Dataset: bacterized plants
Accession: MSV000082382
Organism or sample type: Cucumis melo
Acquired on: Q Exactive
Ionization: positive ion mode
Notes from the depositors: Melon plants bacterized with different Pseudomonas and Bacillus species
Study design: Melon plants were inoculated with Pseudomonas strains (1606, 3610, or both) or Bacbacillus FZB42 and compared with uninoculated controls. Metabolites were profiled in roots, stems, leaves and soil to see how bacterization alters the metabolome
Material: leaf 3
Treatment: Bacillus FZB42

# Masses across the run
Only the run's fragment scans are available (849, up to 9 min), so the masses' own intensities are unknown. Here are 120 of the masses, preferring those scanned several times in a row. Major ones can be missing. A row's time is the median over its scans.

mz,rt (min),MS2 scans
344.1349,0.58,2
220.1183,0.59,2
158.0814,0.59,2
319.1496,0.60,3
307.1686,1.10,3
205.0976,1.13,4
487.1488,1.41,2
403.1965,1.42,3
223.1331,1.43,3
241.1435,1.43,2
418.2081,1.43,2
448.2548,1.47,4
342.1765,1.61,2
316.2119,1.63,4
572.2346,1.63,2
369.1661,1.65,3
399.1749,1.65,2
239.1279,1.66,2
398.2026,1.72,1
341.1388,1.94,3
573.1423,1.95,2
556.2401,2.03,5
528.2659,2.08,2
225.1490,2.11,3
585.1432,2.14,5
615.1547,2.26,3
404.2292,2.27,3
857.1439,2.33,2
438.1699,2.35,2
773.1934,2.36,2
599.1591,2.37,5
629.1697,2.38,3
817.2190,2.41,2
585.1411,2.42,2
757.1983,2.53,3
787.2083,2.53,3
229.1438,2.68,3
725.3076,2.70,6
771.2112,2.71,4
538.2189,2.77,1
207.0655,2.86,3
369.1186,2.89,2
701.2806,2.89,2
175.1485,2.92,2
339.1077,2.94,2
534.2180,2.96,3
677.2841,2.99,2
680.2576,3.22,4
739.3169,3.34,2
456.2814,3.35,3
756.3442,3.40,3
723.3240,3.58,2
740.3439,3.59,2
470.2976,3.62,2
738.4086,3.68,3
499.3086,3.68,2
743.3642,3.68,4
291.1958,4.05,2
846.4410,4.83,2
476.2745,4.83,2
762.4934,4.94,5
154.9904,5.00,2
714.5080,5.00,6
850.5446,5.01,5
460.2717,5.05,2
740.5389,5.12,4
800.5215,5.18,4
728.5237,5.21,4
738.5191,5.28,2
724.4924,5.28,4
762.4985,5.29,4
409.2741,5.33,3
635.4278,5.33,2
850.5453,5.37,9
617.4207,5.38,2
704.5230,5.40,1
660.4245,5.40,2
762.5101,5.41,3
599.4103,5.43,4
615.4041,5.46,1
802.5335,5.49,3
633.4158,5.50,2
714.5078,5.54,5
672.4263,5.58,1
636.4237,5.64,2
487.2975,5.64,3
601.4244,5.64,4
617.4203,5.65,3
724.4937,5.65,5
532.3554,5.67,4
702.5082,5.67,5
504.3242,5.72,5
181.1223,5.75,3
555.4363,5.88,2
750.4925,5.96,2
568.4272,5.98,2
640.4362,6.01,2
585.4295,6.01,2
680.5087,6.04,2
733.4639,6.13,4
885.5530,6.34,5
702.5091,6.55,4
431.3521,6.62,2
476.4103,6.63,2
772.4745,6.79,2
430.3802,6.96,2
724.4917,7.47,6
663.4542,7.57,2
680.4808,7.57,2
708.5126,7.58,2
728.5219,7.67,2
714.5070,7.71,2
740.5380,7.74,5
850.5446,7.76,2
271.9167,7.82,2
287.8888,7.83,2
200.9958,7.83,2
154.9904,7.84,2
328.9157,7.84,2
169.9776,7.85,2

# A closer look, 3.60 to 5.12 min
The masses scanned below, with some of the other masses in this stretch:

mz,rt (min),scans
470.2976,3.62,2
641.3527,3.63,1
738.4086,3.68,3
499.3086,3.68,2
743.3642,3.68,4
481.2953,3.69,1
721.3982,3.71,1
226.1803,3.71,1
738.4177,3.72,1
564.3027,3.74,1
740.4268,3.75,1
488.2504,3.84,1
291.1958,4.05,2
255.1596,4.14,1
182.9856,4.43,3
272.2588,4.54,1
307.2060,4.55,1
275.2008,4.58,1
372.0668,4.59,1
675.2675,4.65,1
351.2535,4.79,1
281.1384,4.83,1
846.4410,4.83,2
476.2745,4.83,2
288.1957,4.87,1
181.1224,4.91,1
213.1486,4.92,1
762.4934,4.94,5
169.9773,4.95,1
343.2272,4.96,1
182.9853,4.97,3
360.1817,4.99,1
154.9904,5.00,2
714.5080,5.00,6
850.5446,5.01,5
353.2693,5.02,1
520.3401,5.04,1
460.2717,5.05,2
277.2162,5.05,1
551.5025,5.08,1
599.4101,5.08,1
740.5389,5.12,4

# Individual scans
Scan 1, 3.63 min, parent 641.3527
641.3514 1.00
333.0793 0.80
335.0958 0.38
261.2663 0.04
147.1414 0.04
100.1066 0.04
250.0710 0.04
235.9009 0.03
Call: Tentative composition C31H54NaO12+.
Peak formulas, by exact mass: 333.0793 C11H18NaO10+; 335.0958 C11H20NaO10+; 641.3514 precursor

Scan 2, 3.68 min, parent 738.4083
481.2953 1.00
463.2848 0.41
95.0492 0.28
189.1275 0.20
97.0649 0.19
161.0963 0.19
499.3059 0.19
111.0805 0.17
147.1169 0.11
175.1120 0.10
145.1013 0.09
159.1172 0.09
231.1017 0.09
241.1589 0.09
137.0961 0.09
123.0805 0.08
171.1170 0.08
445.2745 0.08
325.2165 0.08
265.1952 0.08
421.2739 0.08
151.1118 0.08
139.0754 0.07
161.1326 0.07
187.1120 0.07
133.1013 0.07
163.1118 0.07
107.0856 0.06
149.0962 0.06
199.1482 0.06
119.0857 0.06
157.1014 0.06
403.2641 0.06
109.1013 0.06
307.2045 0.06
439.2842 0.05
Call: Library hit: Cucurbitacin B 2-O-beta-D-glucoside; C38H56O13; [M+NH4]+; C1(CO)OC(OC2CC3C(=CCC4C3(C)C(=O)CC3(C)C(C(C)(O)C(=O)C=CC(C)(C)OC(C)=O)C(O)CC43C)C(C)(C)C2=O)C(O)C(O)C1O. Regioisomers cannot be ruled out by MS2.
Peak formulas, by exact mass: 95.0492 C6H7O+; 97.0649 C6H9O+; 107.0856 C8H11+; 109.1013 C8H13+; 111.0805 C7H11O+; 119.0857 C9H11+; 123.0805 C8H11O+; 133.1013 C10H13+; 137.0961 C9H13O+; 139.0754 C8H11O2+; 145.1013 C11H13+; 147.1169 C11H15+; 149.0962 C10H13O+; 151.1118 C10H15O+; 157.1014 C12H13+; 159.1172 C12H15+; 161.0963 C11H13O+; 161.1326 C12H17+; 163.1118 C11H15O+; 171.1170 C13H15+; 175.1120 C12H15O+; 187.1120 C13H15O+; 189.1275 C13H17O+; 199.1482 C15H19+; 231.1017 C14H15O3+; 241.1589 C17H21O+; 265.1952 C20H25+; 307.2045 C22H27O+; 325.2165 C22H29O2+; 403.2641 C28H35O2+; 421.2739 C28H37O3+; 481.2953 C30H41O5+

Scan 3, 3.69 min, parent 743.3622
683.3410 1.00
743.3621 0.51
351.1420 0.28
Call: Elutes with scan 2, and together they fit one molecule, C38H56O13, as [M+NH4]+ there and [M+Na]+ here. [M+Na]+ of C38H56O13; probably Cucurbitacin B 2-O-beta-D-glucoside, CC(=O)OC(C)(C)C=CC(=O)C(C)(O)C1C(O)CC2(C)C3CC=C4C(CC(OC5OC(CO)C(O)C(O)C5O)C(=O)C4(C)C)C3(C)C(=O)CC12C or a near isomer. Class: Steroids and steroid derivatives.
Structure candidates for C38H56O13 [M+Na]+, most likely first: Cucurbitacin B 2-O-beta-D-glucoside, CC(=O)OC(C)(C)C=CC(=O)C(C)(O)C1C(O)CC2(C)C3CC=C4C(CC(OC5OC(CO)C(O)C(O)C5O)C(=O)C4(C)C)C3(C)C(=O)CC12C: 0.49; CC(=O)OC(C)(C)C=CC(=O)C(C)(O)C1C(OC2OC(CO)C(O)C(O)C2O)CC2(C)C3CC=C4C(CC(O)C(=O)C4(C)C)C3(C)C(=O)CC12C: 0.05; CC(=O)OC(C)(C)C=CC(=O)C(C)(O)C1C(O)CC2(C)C3CC=C4C(CC5OC6OC(CO)C(O)C(O)C6OC5(O)C4(C)C)C3(C)C(=O)CC12C: 0.05; none of these: 0.41
Peak formulas, by exact mass: 351.1420 C16H24NaO7+; 683.3410 C36H52NaO11+; 743.3621 precursor

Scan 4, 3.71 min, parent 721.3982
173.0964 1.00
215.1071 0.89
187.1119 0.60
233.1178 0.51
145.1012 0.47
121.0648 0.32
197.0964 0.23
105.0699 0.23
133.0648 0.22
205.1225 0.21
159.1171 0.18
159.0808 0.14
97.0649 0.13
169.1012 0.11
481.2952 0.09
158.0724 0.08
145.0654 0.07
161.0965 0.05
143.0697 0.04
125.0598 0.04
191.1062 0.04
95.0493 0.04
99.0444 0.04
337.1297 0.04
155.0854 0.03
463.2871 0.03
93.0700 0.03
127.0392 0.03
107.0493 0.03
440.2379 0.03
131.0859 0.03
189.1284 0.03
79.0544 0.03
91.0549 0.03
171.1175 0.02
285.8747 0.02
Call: Tentative formulas, best first: C35H61O15+, score 0.11; C42H57O10+, score 0.11. By mass alone: 169.1012 C13H13+, 159.1171 C12H15+, 145.1012 C11H13+, 121.0648 C8H9O+, 105.0699 C8H9+, 97.0649 C6H9O+.

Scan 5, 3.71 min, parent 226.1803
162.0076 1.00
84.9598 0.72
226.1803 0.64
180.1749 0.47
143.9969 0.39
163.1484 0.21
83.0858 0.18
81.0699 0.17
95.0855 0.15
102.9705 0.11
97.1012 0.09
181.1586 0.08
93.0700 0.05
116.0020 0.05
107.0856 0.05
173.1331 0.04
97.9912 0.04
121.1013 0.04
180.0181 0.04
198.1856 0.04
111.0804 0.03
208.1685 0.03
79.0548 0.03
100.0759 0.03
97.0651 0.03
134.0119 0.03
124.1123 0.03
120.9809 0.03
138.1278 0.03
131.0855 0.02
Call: Tentative composition C13H24NO2+. Much of the strong signal is not assigned to this ion.

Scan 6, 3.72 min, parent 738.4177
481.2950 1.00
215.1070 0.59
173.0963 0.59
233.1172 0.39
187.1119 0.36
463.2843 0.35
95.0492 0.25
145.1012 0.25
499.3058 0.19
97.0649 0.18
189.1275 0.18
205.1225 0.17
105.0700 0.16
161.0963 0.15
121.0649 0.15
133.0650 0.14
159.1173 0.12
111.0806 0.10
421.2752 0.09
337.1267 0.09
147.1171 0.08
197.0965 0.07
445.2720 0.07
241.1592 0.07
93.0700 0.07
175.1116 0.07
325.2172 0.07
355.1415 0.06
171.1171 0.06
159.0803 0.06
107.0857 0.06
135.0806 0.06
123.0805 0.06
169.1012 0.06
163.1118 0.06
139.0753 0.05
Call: Tentative formulas, best first: C35H65NO13P+, score 0.09. By mass alone: 171.1171 C13H15+, 169.1012 C13H13+, 163.1118 C11H15O+, 159.1173 C12H15+, 147.1171 C11H15+, 145.1012 C11H13+, 135.0806 C9H11O+, 123.0805 C8H11O+, 121.0649 C8H9O+, 111.0806 C7H11O+, 107.0857 C8H11+, 105.0700 C8H9+, 97.0649 C6H9O+, 95.0492 C6H7O+, 93.0700 C7H9+.

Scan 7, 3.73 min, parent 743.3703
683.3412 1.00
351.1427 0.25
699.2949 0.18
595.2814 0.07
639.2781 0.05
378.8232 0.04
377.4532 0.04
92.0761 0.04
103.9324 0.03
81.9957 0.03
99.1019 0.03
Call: Appears at about the same time as scan 2, and the two masses fit one molecule, C38H56O13, as [M+NH4]+ there and [M+Na]+ here. From this scan alone: Tentative composition C36H56NO15+. What was isolated is the M+1 isotope of that ion.

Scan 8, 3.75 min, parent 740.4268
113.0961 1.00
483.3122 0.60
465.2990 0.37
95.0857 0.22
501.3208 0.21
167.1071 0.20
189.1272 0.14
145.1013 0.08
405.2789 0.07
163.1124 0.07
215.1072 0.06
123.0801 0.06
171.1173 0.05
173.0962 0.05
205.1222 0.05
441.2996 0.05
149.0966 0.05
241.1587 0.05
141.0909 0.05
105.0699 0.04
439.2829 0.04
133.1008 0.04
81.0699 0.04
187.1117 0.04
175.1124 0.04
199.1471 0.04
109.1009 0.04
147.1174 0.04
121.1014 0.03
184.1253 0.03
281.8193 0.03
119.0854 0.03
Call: By mass alone: 171.1173 C13H15+, 163.1124 C11H15O+, 149.0966 C10H13O+, 145.1013 C11H13+, 113.0961 C7H13O+, 95.0857 C7H11+.

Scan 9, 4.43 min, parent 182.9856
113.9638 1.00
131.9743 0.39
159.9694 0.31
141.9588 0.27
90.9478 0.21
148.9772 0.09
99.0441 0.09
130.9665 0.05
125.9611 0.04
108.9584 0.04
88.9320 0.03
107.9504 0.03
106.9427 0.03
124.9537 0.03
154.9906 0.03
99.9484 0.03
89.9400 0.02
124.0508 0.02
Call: Likely inorganic or metal-containing ion.

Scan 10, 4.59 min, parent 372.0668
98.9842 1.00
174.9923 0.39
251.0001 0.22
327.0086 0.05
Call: Tentative formulas, best first: C9H20NNaO11P+, score 0.30.

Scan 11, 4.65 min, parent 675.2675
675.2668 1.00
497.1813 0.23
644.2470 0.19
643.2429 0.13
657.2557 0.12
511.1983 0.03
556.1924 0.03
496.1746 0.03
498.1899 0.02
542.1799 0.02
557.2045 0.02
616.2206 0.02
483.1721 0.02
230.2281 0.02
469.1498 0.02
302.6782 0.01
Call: Tentative formulas, best first: C32H40FN4O11+, score 0.70; C35H39N4O10+, score 0.20; C38H40N2NaO8+, score 0.09. Top candidate: [M+H]+ of C32H39FN4O11. If C32H40FN4O11+: fragments: 657.2557 C32H38FN4O10+, 643.2429 C31H36FN4O10+, 616.2206 C31H35FNO11+, 230.2281 C14H29FN+. Losses from the precursor: H2O to 657.2557, CH4O to 643.2429.

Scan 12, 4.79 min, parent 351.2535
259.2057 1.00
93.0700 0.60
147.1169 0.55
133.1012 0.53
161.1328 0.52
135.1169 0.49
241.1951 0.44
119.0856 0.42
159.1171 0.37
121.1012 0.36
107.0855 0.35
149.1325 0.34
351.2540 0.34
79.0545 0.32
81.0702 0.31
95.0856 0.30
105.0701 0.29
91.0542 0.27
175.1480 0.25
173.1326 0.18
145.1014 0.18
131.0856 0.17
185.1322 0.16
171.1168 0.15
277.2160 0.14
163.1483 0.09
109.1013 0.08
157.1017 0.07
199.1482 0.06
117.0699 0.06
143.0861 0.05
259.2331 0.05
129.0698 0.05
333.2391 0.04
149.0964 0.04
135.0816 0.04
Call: Ion C21H35O4+, likely [M+H]+ of C21H34O4; structure open.
Peak formulas, by exact mass: 79.0545 C6H7+; 81.0702 C6H9+; 91.0542 C7H7+; 93.0700 C7H9+; 95.0856 C7H11+; 105.0701 C8H9+; 107.0855 C8H11+; 109.1013 C8H13+; 117.0699 C9H9+; 119.0856 C9H11+; 121.1012 C9H13+; 129.0698 C10H9+; 131.0856 C10H11+; 133.1012 C10H13+; 135.1169 C10H15+; 143.0861 C11H11+; 145.1014 C11H13+; 147.1169 C11H15+; 149.0964 C10H13O+; 149.1325 C11H17+; 157.1017 C12H13+; 159.1171 C12H15+; 161.1328 C12H17+; 163.1483 C12H19+; 171.1168 C13H15+; 173.1326 C13H17+; 175.1480 C13H19+; 185.1322 C14H17+; 241.1951 C18H25+; 259.2057 C18H27O+; 277.2160 C18H29O2+; 351.2540 precursor

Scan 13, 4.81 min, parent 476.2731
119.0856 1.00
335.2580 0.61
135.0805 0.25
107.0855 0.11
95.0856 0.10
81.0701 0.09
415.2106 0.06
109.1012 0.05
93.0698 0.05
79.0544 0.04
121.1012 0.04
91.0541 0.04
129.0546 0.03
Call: Tentative formulas, best first: C23H39N3NaO6+, score 0.12. By mass alone: 135.0805 C9H11O+, 119.0856 C9H11+, 109.1012 C8H13+, 107.0855 C8H11+, 95.0856 C7H11+, 93.0698 C7H9+, 81.0701 C6H9+.

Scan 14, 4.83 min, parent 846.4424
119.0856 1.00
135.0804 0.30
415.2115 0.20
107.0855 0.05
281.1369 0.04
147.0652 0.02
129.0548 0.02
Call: By mass alone: 135.0804 C9H11O+, 119.0856 C9H11+, 107.0855 C8H11+.

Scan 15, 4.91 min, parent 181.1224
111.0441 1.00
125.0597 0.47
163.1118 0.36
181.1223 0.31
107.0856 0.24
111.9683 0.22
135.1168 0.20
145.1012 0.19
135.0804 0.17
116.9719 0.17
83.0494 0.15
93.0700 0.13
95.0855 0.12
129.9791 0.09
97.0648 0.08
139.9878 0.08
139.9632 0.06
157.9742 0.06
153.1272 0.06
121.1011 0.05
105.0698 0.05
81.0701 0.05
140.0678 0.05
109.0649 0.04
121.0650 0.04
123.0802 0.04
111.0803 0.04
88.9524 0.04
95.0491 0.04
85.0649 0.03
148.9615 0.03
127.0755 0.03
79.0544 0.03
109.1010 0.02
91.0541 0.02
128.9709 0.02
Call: Ion C11H17O2+, likely [M+H]+ of C11H16O2; structure open.
Peak formulas, by exact mass: 81.0701 C6H9+; 83.0494 C5H7O+; 93.0700 C7H9+; 95.0855 C7H11+; 97.0648 C6H9O+; 105.0698 C8H9+; 107.0856 C8H11+; 109.0649 C7H9O+; 111.0441 C6H7O2+; 121.0650 C8H9O+; 121.1011 C9H13+; 125.0597 C7H9O2+; 135.0804 C9H11O+; 135.1168 C10H15+; 145.1012 C11H13+; 153.1272 C10H17O+; 163.1118 C11H15O+; 181.1223 precursor

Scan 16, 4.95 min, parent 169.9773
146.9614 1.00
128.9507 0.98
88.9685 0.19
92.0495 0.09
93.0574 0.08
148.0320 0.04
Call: Likely inorganic or metal-containing ion.

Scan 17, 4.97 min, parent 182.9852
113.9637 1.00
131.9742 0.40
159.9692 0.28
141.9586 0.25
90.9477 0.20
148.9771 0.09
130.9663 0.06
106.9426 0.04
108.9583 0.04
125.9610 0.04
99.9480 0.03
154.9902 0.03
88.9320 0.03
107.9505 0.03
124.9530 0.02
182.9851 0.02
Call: Likely inorganic or metal-containing ion.

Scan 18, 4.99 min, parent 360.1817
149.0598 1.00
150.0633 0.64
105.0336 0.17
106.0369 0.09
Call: Tentative composition C20H26NO5+.
Peak formulas, by exact mass: 105.0336 C7H5O+; 149.0598 C9H9O2+

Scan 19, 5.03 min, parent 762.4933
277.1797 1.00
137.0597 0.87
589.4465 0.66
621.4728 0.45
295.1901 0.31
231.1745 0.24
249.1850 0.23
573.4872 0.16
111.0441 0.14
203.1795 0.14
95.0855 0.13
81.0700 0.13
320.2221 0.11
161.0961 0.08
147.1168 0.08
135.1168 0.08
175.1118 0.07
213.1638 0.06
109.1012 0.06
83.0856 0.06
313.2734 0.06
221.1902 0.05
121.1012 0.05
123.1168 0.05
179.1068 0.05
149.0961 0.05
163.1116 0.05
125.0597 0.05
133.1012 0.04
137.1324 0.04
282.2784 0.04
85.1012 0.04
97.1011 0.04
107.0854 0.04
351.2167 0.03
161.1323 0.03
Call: Losses from the precursor: C2H8NO4P to 621.4728. By mass alone: 147.1168 C11H15+, 135.1168 C10H15+, 123.1168 C9H15+, 121.1012 C9H13+, 111.0441 C6H7O2+, 109.1012 C8H13+, 95.0855 C7H11+, 83.0856 C6H11+, 81.0700 C6H9+.

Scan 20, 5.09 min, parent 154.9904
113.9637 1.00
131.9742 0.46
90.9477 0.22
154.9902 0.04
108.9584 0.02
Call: Likely inorganic or metal-containing ion.

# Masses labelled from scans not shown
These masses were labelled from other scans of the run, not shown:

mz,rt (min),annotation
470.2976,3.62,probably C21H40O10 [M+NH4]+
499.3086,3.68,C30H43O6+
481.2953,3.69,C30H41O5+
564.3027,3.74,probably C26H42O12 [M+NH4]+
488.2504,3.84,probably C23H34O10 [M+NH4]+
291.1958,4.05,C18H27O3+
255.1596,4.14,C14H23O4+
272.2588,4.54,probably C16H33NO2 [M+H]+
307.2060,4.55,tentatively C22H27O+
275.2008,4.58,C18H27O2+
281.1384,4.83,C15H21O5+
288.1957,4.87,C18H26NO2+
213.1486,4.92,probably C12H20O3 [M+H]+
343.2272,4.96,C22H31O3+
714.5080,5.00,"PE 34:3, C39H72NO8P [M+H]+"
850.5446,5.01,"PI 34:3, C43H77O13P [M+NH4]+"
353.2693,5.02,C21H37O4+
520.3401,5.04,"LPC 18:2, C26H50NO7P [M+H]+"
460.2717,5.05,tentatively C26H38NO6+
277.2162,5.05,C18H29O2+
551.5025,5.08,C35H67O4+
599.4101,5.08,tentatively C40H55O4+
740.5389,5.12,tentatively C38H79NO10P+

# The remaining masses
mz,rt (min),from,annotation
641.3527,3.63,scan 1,tentatively C31H54NaO12+
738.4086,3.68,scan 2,"putatively Cucurbitacin B 2-O-beta-D-glucoside or an isomer, C38H56O13 [M+NH4]+"
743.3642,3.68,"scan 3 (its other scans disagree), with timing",probably [M+Na]+ of the molecule that gives 738.4086 (putatively Cucurbitacin B 2-O-beta-D-glucoside or an isomer)
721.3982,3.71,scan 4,no label
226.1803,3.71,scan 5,tentatively C13H24NO2+ (the spectrum may be mixed)
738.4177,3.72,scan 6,no label
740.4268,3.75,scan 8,no label
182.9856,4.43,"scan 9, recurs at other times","probably an inorganic or metal-containing ion (perhaps background, or a peak's tail)"
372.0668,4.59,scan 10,no label
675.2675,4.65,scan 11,no label
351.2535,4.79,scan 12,probably C21H34O4 [M+H]+
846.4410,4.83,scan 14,no label
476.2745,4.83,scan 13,no label
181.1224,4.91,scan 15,probably C11H16O2 [M+H]+
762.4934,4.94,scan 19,no label
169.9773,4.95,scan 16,probably an inorganic or metal-containing ion
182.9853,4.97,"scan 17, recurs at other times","probably an inorganic or metal-containing ion (perhaps background, or a peak's tail)"
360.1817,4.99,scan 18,tentatively C20H26NO5+
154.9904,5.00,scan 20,probably an inorganic or metal-containing ion

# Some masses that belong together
- At 3.68 min, 2 masses probably come from one molecule, putatively Cucurbitacin B 2-O-beta-D-glucoside or an isomer (C38H56O13): 738.4086 [M+NH4]+ and 743.3642 [M+Na]+.